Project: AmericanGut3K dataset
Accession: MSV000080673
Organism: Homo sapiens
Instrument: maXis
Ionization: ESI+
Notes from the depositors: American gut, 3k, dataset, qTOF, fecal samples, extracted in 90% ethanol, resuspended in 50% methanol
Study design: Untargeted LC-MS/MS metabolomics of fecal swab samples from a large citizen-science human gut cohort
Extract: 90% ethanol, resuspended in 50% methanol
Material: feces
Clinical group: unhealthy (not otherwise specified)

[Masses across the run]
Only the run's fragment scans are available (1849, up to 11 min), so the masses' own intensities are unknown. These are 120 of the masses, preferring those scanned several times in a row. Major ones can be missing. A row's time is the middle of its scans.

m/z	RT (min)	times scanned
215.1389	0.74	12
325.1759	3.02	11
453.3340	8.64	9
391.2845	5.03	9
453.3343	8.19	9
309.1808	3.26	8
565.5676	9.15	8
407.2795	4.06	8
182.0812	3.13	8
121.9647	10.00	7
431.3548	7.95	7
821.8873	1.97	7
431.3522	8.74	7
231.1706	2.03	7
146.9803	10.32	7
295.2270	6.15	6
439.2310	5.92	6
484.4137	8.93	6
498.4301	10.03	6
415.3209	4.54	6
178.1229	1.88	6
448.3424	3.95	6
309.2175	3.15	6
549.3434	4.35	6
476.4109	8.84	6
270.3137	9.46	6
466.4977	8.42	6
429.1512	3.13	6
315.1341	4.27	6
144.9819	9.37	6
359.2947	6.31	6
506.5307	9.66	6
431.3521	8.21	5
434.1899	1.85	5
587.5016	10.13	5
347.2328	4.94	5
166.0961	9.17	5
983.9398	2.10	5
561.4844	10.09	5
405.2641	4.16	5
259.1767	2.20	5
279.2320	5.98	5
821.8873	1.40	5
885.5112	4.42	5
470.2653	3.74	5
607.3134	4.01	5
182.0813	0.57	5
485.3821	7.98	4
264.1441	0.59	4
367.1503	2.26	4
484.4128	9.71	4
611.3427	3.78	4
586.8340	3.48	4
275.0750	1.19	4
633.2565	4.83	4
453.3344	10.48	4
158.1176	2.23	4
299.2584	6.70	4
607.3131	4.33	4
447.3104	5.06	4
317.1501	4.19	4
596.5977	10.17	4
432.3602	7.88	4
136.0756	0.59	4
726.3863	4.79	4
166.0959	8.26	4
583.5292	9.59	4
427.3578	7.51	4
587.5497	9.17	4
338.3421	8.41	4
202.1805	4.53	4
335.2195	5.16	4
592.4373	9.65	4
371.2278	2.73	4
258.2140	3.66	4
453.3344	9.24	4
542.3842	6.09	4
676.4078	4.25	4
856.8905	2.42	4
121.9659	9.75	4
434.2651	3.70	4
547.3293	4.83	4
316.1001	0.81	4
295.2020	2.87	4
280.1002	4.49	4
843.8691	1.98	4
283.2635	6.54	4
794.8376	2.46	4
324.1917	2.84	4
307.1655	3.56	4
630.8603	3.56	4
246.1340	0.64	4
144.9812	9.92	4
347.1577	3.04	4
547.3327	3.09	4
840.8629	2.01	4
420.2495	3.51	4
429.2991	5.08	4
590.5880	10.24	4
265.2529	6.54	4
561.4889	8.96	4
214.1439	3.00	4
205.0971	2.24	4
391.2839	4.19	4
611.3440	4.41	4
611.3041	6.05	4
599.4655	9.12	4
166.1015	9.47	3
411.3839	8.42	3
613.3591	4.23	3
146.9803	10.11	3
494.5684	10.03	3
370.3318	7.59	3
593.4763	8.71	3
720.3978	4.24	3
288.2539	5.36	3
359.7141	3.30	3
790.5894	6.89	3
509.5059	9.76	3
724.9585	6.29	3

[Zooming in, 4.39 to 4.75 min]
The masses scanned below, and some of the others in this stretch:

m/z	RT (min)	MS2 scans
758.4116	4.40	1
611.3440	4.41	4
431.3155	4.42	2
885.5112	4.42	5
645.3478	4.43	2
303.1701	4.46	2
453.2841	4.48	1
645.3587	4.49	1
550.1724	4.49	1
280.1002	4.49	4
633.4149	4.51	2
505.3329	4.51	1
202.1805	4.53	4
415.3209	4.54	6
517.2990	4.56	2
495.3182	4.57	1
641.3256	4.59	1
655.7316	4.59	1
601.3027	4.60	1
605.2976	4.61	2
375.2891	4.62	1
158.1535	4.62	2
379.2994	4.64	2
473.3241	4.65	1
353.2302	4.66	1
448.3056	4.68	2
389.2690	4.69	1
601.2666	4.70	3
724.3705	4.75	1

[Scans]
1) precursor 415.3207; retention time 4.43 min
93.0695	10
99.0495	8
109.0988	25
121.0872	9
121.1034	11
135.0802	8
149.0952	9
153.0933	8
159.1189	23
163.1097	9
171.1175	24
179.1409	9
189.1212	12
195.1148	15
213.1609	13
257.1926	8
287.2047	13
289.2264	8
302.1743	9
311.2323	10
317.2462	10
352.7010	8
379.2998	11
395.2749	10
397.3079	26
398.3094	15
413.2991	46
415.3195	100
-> Likely formula C27H42O3 ([M+H]+, ion C27H43O3+).

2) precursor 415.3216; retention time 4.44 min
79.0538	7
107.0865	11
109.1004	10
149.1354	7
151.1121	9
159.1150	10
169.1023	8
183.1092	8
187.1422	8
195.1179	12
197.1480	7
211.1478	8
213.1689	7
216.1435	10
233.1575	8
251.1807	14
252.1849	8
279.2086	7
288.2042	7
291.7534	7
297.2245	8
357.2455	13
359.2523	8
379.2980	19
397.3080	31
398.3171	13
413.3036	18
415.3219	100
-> Composition C27H43O3+; not identified further.

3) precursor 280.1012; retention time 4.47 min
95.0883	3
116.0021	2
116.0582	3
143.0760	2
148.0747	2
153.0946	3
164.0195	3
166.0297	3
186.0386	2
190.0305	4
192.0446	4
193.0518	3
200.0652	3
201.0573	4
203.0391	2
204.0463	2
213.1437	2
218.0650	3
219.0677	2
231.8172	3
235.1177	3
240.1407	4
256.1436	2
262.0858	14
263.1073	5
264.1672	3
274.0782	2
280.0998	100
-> Ion formula probably C14H18NO3S+. This scan alone may not settle the call.

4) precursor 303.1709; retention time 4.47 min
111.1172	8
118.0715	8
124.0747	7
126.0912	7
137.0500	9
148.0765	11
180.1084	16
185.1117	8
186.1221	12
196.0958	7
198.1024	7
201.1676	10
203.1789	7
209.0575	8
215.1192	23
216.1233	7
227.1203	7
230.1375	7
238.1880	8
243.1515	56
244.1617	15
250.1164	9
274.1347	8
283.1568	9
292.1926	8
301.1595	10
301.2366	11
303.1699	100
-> Ion formula probably C17H23N2O3+. This scan alone may not settle the call.

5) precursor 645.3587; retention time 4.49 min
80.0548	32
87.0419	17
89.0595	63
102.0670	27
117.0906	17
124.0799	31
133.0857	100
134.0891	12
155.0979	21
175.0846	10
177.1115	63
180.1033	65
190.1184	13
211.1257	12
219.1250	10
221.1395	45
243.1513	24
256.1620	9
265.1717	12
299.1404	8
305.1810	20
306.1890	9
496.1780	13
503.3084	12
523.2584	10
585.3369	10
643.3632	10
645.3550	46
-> Fragments with one fitting formula: 133.0857 C6H13O3+, 89.0595 C4H9O2+. Possible markers: 133.0857 (polyethylene glycol unit), 89.0595 (polyethylene glycol unit). Formula: undetermined. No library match.

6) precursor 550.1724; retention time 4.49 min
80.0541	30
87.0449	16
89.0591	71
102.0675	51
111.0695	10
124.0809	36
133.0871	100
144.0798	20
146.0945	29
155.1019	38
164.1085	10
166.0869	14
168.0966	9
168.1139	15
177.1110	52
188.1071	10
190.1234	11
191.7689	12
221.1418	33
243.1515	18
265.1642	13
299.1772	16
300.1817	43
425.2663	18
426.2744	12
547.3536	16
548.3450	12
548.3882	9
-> Fragments with one fitting formula: 144.0798 C10H10N+, 89.0591 C4H9O2+. Possible markers: 89.0591 (polyethylene glycol unit). Formula: undetermined. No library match.

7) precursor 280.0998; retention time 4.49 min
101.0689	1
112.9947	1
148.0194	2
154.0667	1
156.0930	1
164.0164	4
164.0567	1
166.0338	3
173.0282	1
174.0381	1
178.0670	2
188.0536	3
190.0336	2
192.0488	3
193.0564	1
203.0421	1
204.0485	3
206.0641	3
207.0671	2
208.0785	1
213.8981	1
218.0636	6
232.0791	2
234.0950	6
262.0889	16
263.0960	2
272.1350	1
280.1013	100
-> Likely formula C14H17NO3S ([M+H]+, ion C14H18NO3S+). This scan alone may not settle the call. Estimated probability 0.75.
Annotated peaks: 164.0164 C8H6NOS+ | 208.0785 C11H14NOS+ (loss of C3H4O2) | 218.0636 C12H12NOS+ (loss of C2H6O2) | 232.0791 C13H14NOS+ (loss of CH4O2) | 234.0950 C13H16NOS+ (loss of CH2O2) | 262.0889 C14H16NO2S+ (loss of H2O) | 263.0960 C14H17NO2S+• | 280.1013 C14H18NO3S+ (precursor)

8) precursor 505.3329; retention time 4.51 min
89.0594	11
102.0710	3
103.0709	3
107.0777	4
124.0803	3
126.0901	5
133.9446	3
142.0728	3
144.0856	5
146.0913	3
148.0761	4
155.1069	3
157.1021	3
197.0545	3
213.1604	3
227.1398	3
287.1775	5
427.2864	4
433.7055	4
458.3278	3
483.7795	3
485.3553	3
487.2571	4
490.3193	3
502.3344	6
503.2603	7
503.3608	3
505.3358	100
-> Losses from the precursor: C6H6 to 427.2864. Fragments with one fitting formula: 155.1069 C9H15O2+, 89.0594 C4H9O2+. Possible markers: 89.0594 (polyethylene glycol unit). Formula: undetermined. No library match.

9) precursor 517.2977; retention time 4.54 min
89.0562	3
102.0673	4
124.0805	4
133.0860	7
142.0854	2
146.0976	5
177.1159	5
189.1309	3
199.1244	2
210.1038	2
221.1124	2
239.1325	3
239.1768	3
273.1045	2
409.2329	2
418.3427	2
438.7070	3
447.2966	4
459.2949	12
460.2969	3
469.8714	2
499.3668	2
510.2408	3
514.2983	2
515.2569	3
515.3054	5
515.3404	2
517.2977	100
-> Ion formula probably C22H41N6O8+. The call may need more than this one scan.

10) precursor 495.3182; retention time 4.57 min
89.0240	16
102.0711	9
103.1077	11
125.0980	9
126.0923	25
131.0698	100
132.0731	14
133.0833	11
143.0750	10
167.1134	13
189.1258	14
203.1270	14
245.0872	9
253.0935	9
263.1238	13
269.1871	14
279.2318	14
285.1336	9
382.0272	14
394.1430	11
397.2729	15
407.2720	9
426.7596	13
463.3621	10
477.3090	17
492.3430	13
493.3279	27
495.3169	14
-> Ion formula probably C28H44N2NaO4+. This ion alone may not settle the call. Estimated probability 0.66.
Annotated peaks: 89.0240 C3H5O3+ | 131.0698 C6H11O3+ | 203.1270 C10H19O4+ | 253.0935 C13H14N2NaO2+ | 263.1238 C13H20NaO4+ | 269.1871 C17H26NaO+ | 279.2318 C18H31O2+ | 397.2729 C26H37O3+ (loss of C2H7N2NaO) | 477.3090 C28H42N2NaO3+ (loss of H2O) | 495.3169 C28H44N2NaO4+ (precursor)

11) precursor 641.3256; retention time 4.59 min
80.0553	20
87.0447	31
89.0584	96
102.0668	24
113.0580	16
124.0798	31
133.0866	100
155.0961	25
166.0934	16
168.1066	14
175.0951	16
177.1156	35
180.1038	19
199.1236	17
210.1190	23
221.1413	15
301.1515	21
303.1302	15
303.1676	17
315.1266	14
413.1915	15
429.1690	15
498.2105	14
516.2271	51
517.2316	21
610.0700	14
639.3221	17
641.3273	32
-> Fragments with one fitting formula: 87.0447 C4H7O2+. Formula: undetermined. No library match.

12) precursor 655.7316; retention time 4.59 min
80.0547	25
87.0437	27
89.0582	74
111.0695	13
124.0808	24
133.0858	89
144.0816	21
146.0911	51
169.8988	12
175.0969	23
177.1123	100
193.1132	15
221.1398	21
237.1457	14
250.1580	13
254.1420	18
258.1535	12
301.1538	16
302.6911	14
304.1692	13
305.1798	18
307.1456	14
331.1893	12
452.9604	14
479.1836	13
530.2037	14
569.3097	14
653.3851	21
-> Fragments with one fitting formula: 133.0858 C6H13O3+, 87.0437 C4H7O2+. Possible markers: 133.0858 (polyethylene glycol unit). Formula: undetermined. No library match.

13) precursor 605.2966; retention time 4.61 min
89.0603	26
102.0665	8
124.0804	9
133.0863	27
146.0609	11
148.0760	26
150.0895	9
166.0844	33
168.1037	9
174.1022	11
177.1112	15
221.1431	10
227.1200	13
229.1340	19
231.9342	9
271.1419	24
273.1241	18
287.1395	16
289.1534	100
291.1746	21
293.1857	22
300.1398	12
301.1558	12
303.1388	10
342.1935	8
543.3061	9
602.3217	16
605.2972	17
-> Ion formula probably C33H41N4O7+. Estimated probability 0.59. Class: Tetrapyrroles and derivatives.
Annotated peaks: 102.0665 C3H8N3O+ | 148.0760 C9H10NO+ | 166.0844 C7H10N4O+• | 174.1022 C10H12N3+ | 229.1340 C14H17N2O+ | 271.1419 C13H21NO5+• | 273.1241 C15H17N2O3+ | 287.1395 C16H19N2O3+ | 289.1534 C16H21N2O3+ | 291.1746 C21H23O+ | 293.1857 C16H25N2O3+ | 301.1558 C20H19N3+• | 303.1388 C21H19O2+ | 605.2972 C33H41N4O7+ (precursor)

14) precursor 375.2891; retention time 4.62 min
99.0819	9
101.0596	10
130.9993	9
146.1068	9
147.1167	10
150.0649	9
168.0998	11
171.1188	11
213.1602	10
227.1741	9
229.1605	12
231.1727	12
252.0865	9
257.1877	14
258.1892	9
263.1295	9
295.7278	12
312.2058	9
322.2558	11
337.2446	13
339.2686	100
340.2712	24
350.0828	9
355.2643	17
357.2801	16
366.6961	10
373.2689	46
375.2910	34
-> Composition C24H39O3+; not identified further.

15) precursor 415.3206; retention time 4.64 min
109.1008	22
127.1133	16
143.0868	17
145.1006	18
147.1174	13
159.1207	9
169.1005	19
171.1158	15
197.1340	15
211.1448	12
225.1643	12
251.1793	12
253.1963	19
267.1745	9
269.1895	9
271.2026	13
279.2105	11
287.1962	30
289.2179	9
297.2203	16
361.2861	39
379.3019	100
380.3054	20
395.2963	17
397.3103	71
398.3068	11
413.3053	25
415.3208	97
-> Composition C27H43O3+; not identified further.

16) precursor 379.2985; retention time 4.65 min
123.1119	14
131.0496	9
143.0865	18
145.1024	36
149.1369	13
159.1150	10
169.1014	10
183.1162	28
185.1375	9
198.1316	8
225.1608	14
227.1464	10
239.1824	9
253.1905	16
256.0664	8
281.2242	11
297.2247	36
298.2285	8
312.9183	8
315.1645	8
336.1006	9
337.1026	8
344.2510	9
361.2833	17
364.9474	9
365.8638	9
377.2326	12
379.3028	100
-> Fragments with one fitting formula: 169.1014 C13H13+. Formula: undetermined. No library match.

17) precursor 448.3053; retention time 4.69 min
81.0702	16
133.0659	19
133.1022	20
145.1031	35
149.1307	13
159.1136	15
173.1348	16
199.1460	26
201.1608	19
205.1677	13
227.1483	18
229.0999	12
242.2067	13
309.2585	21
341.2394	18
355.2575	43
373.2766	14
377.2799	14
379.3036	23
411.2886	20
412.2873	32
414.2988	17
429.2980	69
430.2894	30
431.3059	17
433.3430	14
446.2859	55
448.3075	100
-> Ion formula probably C26H42NO5+. Some main peaks are unassigned, so the spectrum may be mixed.

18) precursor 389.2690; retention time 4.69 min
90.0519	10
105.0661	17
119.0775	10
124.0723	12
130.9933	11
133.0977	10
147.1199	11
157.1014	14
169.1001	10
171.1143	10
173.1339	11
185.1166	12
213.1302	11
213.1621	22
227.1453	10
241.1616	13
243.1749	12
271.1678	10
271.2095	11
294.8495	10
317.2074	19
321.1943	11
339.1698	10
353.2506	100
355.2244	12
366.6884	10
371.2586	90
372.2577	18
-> Composition C24H37O4+; not identified further.

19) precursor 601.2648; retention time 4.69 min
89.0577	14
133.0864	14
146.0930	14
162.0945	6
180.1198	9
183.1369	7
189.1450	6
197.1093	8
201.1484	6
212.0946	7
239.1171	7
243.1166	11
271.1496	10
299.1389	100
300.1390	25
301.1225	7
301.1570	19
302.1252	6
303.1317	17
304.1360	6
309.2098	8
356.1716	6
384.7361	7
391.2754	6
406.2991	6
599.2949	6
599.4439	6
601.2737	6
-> Ion formula probably C33H37N4O7+. Estimated probability 0.59. Class: Tetrapyrroles and derivatives.
Annotated peaks: 146.0930 C5H12N3O2+ | 183.1369 C11H19O2+ | 201.1484 C11H21O3+ | 239.1171 C15H15N2O+ | 243.1166 C19H15+ | 271.1496 C9H23N2O7+ | 299.1389 C17H19N2O3+ | 300.1390 C21H18NO+ | 301.1225 C21H17O2+ | 303.1317 C13H21NO7+•

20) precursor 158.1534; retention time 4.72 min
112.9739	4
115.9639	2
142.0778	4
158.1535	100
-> Ion formula probably C9H20NO+. This scan alone may not settle the call.

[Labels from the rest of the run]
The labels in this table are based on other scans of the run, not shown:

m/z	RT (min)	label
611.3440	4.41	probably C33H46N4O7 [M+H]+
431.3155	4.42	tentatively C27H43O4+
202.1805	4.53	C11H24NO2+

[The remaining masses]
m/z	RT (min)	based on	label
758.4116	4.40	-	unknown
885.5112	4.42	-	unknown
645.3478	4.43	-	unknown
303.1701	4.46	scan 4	tentatively C17H23N2O3+
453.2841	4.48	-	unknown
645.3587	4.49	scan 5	unknown
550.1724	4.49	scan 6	unknown
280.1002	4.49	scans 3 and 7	probably C14H17NO3S [M+H]+
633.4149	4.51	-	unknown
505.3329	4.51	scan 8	unknown
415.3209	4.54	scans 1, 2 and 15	probably C27H42O3 [M+H]+
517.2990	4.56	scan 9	tentatively C22H41N6O8+
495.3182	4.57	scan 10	tentatively C28H44N2NaO4+
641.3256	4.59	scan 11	unknown
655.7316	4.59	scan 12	unknown
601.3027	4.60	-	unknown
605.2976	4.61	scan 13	tentatively C33H41N4O7+
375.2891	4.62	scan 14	probably C24H39O3+
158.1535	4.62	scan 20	tentatively C9H20NO+
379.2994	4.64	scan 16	unknown
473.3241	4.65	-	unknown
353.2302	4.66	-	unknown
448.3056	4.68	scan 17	tentatively C26H42NO5+ (the spectrum may be mixed)
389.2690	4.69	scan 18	probably C24H37O4+
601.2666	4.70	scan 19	tentatively C33H37N4O7+
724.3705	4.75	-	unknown